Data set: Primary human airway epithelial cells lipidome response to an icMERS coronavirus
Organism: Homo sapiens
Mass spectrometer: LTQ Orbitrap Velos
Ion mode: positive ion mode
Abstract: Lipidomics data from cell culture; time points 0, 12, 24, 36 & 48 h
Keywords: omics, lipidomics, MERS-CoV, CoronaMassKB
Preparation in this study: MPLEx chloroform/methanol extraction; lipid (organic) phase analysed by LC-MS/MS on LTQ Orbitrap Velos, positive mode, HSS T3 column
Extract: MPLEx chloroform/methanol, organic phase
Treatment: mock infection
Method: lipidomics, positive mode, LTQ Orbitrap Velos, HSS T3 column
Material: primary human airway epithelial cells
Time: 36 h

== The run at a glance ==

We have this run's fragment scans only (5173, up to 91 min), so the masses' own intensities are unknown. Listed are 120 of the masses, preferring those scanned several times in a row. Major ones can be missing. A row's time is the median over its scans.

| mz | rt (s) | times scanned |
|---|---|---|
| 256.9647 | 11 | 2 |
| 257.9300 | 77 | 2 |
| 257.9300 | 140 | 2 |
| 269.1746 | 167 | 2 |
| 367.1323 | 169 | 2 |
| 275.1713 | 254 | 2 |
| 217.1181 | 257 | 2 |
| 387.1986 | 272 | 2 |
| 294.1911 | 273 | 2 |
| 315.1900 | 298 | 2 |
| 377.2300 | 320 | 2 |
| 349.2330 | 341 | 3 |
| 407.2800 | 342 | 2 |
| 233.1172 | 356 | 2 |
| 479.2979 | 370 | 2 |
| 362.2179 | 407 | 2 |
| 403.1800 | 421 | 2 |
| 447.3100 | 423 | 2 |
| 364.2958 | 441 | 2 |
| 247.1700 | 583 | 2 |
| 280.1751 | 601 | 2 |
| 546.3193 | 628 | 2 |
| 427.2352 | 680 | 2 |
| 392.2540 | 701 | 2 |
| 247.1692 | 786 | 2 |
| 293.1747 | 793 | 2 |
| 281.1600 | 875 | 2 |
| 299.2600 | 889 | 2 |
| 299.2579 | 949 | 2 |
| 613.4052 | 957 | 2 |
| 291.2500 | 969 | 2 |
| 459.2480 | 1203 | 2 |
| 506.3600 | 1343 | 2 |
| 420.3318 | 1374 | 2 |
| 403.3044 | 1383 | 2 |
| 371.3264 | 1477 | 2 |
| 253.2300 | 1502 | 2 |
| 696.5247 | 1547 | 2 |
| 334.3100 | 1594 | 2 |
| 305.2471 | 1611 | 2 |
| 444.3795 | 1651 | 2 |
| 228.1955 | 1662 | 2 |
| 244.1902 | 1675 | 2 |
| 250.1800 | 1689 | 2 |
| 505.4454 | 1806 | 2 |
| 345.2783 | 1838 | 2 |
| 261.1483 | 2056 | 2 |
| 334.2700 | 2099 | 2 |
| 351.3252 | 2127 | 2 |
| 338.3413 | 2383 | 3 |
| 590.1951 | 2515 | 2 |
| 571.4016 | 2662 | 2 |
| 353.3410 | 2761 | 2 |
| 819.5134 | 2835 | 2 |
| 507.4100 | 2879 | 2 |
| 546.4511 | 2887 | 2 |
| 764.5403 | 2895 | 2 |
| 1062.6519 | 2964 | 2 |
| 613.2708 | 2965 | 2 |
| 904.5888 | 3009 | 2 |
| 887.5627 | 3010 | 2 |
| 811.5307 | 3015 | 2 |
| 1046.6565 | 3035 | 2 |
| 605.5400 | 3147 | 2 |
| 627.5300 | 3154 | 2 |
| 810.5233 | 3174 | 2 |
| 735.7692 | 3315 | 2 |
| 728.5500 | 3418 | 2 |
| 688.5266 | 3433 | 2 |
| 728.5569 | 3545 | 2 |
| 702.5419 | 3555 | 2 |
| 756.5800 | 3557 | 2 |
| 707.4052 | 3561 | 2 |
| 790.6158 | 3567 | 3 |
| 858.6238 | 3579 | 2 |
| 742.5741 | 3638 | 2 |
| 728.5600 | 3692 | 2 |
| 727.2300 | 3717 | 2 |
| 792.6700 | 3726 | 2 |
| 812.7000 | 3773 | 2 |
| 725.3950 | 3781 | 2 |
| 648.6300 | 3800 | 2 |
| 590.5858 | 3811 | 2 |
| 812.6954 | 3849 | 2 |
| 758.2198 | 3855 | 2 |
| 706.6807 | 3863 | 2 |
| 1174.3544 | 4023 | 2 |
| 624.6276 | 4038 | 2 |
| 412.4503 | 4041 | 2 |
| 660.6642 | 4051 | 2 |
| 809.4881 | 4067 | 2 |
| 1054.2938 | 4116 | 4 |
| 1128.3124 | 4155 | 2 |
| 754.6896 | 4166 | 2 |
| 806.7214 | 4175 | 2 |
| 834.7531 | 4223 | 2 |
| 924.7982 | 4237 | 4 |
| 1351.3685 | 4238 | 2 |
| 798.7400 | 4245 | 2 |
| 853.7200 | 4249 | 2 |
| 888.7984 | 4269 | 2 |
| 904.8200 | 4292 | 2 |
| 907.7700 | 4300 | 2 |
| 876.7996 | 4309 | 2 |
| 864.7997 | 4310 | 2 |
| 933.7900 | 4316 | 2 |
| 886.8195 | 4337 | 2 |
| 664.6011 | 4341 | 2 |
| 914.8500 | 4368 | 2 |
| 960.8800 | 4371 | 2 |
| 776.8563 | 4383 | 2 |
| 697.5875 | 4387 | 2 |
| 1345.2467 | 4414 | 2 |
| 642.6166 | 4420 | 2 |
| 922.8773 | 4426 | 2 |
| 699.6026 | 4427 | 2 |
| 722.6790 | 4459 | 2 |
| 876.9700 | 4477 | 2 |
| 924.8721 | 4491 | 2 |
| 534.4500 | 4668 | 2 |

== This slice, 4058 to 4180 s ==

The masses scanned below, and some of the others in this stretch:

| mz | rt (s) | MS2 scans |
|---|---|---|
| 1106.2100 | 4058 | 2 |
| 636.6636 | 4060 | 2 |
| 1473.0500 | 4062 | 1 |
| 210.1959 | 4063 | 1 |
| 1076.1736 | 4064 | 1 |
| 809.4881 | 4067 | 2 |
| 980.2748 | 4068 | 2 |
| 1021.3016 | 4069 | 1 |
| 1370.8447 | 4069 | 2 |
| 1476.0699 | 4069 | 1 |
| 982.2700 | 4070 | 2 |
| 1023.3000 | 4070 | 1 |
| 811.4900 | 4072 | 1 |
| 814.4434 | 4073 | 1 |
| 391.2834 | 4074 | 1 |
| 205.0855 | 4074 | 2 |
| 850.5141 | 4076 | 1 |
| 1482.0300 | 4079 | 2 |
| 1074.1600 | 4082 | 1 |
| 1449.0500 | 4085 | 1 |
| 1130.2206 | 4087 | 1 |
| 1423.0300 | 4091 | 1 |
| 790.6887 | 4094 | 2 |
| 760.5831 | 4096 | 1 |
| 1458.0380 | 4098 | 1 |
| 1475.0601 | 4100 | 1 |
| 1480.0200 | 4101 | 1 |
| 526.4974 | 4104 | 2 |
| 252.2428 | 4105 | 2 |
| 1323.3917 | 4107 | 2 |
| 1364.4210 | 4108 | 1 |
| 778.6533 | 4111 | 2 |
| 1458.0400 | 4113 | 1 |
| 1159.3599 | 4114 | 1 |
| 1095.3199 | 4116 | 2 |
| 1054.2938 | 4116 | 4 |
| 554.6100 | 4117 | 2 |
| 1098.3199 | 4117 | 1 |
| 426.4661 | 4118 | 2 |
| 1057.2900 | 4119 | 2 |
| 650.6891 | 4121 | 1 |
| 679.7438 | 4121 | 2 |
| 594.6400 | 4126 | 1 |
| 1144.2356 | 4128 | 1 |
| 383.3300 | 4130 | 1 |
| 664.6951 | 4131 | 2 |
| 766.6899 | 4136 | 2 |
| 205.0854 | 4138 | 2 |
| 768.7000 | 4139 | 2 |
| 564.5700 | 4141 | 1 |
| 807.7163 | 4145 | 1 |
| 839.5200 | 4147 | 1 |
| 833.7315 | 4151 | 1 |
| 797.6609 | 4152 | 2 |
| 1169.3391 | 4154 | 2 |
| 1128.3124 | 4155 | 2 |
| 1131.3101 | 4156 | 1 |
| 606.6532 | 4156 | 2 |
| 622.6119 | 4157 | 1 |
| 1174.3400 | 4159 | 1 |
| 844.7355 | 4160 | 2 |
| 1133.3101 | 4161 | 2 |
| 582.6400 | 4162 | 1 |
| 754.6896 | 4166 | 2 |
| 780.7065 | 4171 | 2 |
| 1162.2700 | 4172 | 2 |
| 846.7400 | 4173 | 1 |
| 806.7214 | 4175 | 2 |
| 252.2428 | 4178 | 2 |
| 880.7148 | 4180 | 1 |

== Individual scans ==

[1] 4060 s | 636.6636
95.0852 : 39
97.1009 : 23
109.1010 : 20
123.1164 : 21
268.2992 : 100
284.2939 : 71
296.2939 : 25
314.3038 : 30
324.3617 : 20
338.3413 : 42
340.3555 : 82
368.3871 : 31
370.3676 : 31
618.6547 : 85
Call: Ion C42H86NO2+, likely [M+H]+ of C42H85NO2; structure open. Confidence 0.91.
Fragment ions: 618.6547 = C42H84NO+ (loss of H2O); 370.3676 = C23H48NO2+; 368.3871 = C24H50NO+; 340.3555 = C22H46NO+; 338.3413 = C22H44NO+; 324.3617 = C22H46N+; 314.3038 = C19H40NO2+; 296.2939 = C19H38NO+; 284.2939 = C18H38NO+; 268.2992 = C18H38N+; 123.1164 = C9H15+; 109.1010 = C8H13+; 97.1009 = C7H13+; 95.0852 = C7H11+
Candidates for C42H85NO2 [M+H]+, with the chance of each: N-[(2S,3R)-3-hydroxyoctadecan-2-yl]tetracosanamide, CCCCCCCCCCCCCCCCCCCCCCCC(=O)NC(C)C(O)CCCCCCCCCCCCCCC 0.15; other 0.85

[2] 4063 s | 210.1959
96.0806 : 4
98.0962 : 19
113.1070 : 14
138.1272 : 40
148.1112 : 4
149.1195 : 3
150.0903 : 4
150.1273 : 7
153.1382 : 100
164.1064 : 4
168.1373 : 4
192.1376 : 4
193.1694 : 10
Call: Ion C12H24N3+, likely [M+H]+ of C12H23N3; structure open. Confidence 0.85.
Fragment ions: 193.1694 = C12H21N2+ (loss of NH3); 153.1382 = C9H17N2+ (loss of C3H7N); 150.1273 = C10H16N+ (loss of C2H8N2); 138.1272 = C9H16N+ (loss of C3H8N2); 113.1070 = C6H13N2+ (loss of C6H11N); 98.0962 = C6H12N+; 96.0806 = C6H10N+

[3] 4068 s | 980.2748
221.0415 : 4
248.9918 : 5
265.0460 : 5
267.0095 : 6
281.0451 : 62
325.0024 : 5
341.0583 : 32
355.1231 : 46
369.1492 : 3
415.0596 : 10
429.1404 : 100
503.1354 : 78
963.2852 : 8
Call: Likely siloxane background ion. This scan alone may not settle the call. Confidence 0.93.

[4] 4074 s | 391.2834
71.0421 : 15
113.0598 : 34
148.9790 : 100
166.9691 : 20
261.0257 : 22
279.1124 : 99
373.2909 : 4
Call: Ion formula probably C24H39O4+. Some main peaks are unassigned, so the spectrum may be mixed.

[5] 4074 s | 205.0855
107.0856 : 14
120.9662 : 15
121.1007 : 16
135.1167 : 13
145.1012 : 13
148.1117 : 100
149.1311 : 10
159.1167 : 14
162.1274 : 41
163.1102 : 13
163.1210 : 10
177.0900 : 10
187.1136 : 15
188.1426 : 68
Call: Ion formula probably C12H13O3+. The call may need more than this one scan.

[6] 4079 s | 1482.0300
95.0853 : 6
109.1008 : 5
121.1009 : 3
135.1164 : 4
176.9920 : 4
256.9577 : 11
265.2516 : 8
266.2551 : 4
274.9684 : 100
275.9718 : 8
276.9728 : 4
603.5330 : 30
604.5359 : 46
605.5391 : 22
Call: Ion formula probably C81H150NaO17P2+. Confidence 0.79. Likely class: Glycerophospholipids. The selected precursor is its M+2 isotope peak.

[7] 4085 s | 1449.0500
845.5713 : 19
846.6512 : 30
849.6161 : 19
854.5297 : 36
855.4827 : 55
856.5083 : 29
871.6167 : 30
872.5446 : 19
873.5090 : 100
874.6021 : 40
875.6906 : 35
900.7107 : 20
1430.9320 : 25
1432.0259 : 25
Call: Ion formula probably C79H152NO17P2+. Some main peaks are unassigned, so the spectrum may be mixed.

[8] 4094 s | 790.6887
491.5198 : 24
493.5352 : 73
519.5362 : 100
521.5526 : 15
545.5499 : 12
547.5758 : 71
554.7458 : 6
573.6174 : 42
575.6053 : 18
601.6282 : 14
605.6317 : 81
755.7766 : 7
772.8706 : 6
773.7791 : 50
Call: Composition C49H92NO6+; not identified further. Confidence 0.98. Likely class: Glycerolipids. This scan alone may not settle the call.
Fragment ions: 601.6282 = C42H81O+; 493.5352 = C34H69O+; 491.5198 = C34H67O+

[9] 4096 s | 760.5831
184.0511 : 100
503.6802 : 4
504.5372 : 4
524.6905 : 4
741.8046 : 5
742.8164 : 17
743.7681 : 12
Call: Composition C42H83NO8P+; not identified further. Confidence 0.91. Likely class: Glycerophospholipids.

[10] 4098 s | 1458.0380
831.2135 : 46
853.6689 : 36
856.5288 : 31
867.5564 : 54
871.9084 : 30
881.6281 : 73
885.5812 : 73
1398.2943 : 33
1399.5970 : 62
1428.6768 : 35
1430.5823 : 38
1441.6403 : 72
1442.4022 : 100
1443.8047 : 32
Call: Ion formula probably C81H151O17P2+. Another ion of the same compound would help confirm this. Some main peaks are unassigned, so the spectrum may be mixed.

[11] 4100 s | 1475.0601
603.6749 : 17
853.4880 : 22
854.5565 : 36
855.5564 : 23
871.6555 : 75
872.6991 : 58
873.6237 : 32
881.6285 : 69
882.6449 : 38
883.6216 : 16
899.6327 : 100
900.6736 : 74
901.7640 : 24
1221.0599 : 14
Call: Ion formula probably C81H154NO17P2+. Another ion of the same compound would help confirm this. Some main peaks are unassigned, so the spectrum may be mixed.

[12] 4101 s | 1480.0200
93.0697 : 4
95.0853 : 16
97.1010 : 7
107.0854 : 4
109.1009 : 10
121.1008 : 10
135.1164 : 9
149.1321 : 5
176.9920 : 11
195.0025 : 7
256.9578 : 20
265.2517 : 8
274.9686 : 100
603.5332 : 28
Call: Ion C81H150NaO17P2+, likely [M+Na]+ of C81H150O17P2; structure open. Confidence 0.73. Likely class: Glycerophospholipids.
Fragment ions: 274.9686 = C3H10NaO9P2+; 265.2517 = C18H33O+; 256.9578 = C3H8NaO8P2+; 195.0025 = C3H9NaO6P+; 176.9920 = C3H7NaO5P+; 149.1321 = C11H17+; 135.1164 = C10H15+; 121.1008 = C9H13+; 109.1009 = C8H13+; 97.1010 = C7H13+; 95.0853 = C7H11+

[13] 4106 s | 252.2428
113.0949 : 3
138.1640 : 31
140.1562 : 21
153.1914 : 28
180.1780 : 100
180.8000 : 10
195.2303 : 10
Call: Composition C15H30N3+; not identified further. This scan alone may not settle the call. Some main peaks are unassigned, so the spectrum may be mixed.

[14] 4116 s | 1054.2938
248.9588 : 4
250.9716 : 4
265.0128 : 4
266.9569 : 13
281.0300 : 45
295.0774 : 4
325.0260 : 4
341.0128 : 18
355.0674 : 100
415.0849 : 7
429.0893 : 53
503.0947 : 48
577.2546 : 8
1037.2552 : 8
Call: Likely siloxane background ion. This scan alone may not settle the call. Confidence 0.93.

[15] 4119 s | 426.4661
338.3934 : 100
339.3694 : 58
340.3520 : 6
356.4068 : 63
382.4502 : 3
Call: Composition C28H60NO+; not identified further. This scan alone may not settle the call.

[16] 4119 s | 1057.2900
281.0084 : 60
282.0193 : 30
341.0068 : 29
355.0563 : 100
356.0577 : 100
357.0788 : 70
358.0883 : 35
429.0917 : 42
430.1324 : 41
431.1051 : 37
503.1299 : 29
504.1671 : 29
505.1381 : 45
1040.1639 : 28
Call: Likely siloxane background ion. This scan alone may not settle the call. Confidence 0.93.

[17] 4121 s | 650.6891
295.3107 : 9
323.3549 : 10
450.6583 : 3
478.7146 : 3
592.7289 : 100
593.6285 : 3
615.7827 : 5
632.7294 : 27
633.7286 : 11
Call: Likely inorganic or metal-containing ion. Confidence 0.65.

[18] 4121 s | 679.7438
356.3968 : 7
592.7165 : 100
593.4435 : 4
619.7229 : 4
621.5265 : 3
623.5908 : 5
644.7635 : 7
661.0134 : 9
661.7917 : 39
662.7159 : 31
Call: Likely inorganic or metal-containing ion. Confidence 0.65.

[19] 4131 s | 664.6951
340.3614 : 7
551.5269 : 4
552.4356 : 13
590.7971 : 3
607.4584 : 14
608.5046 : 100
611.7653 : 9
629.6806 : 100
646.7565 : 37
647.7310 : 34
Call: Ion formula probably C44H90NO2+. This scan alone may not settle the call. Some main peaks are unassigned, so the spectrum may be mixed.

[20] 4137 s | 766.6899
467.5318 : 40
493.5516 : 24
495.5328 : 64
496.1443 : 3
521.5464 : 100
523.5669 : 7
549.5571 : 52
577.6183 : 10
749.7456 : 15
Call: Composition C47H92NO6+; not identified further. This scan alone may not settle the call.

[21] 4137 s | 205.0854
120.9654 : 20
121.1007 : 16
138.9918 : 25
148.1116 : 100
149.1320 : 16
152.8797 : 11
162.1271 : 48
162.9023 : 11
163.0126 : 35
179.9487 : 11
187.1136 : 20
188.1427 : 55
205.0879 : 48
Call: Unassigned.

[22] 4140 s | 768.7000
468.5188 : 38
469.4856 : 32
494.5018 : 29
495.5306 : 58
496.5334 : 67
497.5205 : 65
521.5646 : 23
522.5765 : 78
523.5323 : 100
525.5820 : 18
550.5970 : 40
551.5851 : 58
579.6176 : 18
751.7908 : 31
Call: Ion formula probably C47H92NO6+. The selected precursor is its M+2 isotope peak.

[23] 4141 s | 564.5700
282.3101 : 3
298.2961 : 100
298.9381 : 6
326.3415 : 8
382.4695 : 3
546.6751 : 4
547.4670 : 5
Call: Composition C37H74NO2+; not identified further. This scan alone may not settle the call. Some main peaks are unassigned, so the spectrum may be mixed.

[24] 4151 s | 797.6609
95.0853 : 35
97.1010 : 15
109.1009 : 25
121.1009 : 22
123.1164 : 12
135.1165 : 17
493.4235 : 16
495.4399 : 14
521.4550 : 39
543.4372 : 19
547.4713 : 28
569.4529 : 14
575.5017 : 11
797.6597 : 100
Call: Ion C49H90NaO6+, likely [M+Na]+ of C49H90O6; structure open. Confidence 0.87. Likely class: Glycerolipids.
Fragment ions: 797.6597 = C49H90NaO6+ (precursor); 569.4529 = C35H62NaO4+; 135.1165 = C10H15+; 123.1164 = C9H15+; 121.1009 = C9H13+; 109.1009 = C8H13+; 97.1010 = C7H13+; 95.0853 = C7H11+

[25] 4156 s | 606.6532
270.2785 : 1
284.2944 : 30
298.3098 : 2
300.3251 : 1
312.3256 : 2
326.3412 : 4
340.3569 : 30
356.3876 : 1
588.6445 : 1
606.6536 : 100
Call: Ion formula probably C41H84NO+. Confidence 0.67.
Fragment ions: 606.6536 = C41H84NO+ (precursor); 588.6445 = C41H82N+ (loss of H2O); 340.3569 = C22H46NO+; 326.3412 = C21H44NO+; 312.3256 = C20H42NO+; 300.3251 = C19H42NO+; 298.3098 = C19H40NO+; 284.2944 = C18H38NO+
Candidates for C41H83NO [M+H]+, with the chance of each: CCCCCCCCCCCCCCCCCCCCCC(=O)NCCCCCCCCCCCCCCCCCCC (in silico) 0.07; CCCCCCCCCCCCCCCCCCCCCCCNC(=O)CCCCCCCCCCCCCCCCC (in silico) 0.05; other 0.88

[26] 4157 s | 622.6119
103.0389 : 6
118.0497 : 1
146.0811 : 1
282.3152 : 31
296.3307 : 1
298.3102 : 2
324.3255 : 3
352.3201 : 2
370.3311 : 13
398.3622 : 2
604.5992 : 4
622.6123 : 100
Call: Ion C40H80NO3+; neutral C40H79NO3, RDBE 2; structure open.
Fragment ions: 622.6123 = C40H80NO3+ (precursor); 604.5992 = C40H78NO2+ (loss of H2O); 398.3622 = C24H48NO3+; 370.3311 = C22H44NO3+; 352.3201 = C22H42NO2+; 324.3255 = C21H42NO+; 298.3102 = C19H40NO+; 296.3307 = C20H42N+; 282.3152 = C19H40N+; 103.0389 = C4H7O3+

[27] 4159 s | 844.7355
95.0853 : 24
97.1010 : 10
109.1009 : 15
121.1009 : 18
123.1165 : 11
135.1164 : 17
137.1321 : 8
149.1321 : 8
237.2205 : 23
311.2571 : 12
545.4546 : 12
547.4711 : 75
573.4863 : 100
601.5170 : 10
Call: Lipid: TG 50:4 (C53H94O6, [M+NH4]+).
Fragment ions: 601.5170 = C39H69O4+; 573.4863 = C37H65O4+; 547.4711 = C35H63O4+; 545.4546 = C35H61O4+; 311.2571 = C19H35O3+; 237.2205 = C16H29O+; 149.1321 = C11H17+; 137.1321 = C10H17+; 135.1164 = C10H15+; 123.1165 = C9H15+; 121.1009 = C9H13+; 109.1009 = C8H13+; 97.1010 = C7H13+; 95.0853 = C7H11+

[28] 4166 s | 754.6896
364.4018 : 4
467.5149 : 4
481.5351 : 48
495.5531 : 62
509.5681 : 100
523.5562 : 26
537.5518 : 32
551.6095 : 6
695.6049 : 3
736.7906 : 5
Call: Ion formula probably C46H92NO6+.

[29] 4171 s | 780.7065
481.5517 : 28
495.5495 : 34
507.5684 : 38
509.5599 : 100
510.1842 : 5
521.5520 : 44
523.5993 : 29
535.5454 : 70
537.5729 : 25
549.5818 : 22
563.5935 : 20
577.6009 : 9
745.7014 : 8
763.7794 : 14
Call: Composition C48H94NO6+; not identified further. This scan alone may not settle the call.

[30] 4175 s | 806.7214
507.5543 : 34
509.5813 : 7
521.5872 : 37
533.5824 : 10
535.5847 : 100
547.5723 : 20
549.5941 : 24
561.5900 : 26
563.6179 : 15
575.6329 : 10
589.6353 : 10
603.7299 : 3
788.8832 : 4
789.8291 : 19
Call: Ion formula probably C50H96NO6+.

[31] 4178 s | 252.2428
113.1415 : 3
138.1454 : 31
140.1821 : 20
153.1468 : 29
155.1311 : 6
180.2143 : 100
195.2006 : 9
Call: Composition C15H30N3+; not identified further. This scan alone may not settle the call. Some main peaks are unassigned, so the spectrum may be mixed.

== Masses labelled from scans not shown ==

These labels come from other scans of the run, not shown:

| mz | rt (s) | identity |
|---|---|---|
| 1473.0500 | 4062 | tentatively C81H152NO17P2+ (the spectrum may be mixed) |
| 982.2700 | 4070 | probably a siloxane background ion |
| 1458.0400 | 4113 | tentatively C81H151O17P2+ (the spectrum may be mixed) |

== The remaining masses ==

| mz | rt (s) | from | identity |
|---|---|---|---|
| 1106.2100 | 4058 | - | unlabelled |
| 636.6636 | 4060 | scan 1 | probably C42H85NO2 [M+H]+ |
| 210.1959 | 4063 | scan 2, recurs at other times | probably C12H23N3 [M+H]+ (perhaps background, or a peak's tail) |
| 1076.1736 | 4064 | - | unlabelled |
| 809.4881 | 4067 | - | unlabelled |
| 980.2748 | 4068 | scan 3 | probably a siloxane background ion |
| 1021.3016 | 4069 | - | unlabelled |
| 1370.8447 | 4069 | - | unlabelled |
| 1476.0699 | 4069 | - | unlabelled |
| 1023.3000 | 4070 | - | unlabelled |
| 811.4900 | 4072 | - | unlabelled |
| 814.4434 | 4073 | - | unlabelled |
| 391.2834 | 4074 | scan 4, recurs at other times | tentatively C24H39O4+ (the spectrum may be mixed) (perhaps background, or a peak's tail) |
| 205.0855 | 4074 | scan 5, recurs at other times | tentatively C12H13O3+ (perhaps background, or a peak's tail) |
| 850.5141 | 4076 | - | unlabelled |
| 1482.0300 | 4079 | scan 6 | perhaps an isotope peak of C81H150NaO17P2+ |
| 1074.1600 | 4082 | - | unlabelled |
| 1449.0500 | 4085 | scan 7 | tentatively C79H152NO17P2+ (the spectrum may be mixed) |
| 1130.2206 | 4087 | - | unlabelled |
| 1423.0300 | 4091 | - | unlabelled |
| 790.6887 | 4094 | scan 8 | probably C49H92NO6+ |
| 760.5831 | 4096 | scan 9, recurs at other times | C42H83NO8P+ (perhaps background, or a peak's tail) |
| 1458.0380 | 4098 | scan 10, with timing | probably [M+H]+ of the molecule that gives 1480.0200 (C81H150O17P2) |
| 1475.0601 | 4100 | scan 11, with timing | probably [M+NH4]+ of the molecule that gives 1480.0200 (C81H150O17P2) |
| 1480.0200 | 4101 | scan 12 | probably C81H150O17P2 [M+Na]+ |
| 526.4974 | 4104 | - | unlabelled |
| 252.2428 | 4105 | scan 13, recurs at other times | probably C15H30N3+ (the spectrum may be mixed) (perhaps background, or a peak's tail) |
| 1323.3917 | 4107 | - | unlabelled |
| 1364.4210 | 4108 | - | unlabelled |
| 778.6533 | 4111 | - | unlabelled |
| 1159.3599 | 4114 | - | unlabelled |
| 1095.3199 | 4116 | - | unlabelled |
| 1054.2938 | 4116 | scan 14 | probably a siloxane background ion |
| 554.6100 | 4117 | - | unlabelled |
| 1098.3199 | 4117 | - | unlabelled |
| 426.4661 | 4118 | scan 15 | probably C28H60NO+ |
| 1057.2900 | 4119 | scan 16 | probably a siloxane background ion |
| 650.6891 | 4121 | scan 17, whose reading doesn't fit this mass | unlabelled |
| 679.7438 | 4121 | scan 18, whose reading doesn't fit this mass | unlabelled |
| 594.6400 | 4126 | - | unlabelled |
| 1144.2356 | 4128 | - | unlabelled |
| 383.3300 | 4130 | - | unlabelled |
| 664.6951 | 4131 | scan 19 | tentatively C44H90NO2+ (the spectrum may be mixed) |
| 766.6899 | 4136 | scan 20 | probably C47H92NO6+ |
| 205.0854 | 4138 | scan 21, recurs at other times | unlabelled (perhaps background, or a peak's tail) |
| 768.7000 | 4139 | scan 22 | perhaps an isotope peak of C47H92NO6+ |
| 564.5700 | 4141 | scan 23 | probably C37H74NO2+ (the spectrum may be mixed) |
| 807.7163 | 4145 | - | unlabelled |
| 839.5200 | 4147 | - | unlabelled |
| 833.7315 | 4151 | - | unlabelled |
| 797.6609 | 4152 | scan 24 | probably C49H90O6 [M+Na]+ |
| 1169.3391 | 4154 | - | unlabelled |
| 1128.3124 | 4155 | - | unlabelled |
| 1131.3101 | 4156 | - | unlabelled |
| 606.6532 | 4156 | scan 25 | tentatively C41H84NO+ |
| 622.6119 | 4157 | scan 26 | C40H80NO3+ |
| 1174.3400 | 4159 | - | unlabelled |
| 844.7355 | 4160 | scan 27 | TG 50:4, C53H94O6 [M+NH4]+ |
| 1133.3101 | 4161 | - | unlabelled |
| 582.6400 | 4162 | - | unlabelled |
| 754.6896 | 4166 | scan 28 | tentatively C46H92NO6+ |
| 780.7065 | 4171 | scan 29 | probably C48H94NO6+ |
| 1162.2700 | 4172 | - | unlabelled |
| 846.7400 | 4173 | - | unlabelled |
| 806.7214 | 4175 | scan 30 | tentatively C50H96NO6+ |
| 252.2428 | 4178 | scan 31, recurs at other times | probably C15H30N3+ (the spectrum may be mixed) (perhaps background, or a peak's tail) |
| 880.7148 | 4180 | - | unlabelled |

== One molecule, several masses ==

- At 4101 s, 3 masses probably come from one molecule, C81H150O17P2: 1480.0200 [M+Na]+, 1458.0380 [M+H]+ and 1475.0601 [M+NH4]+.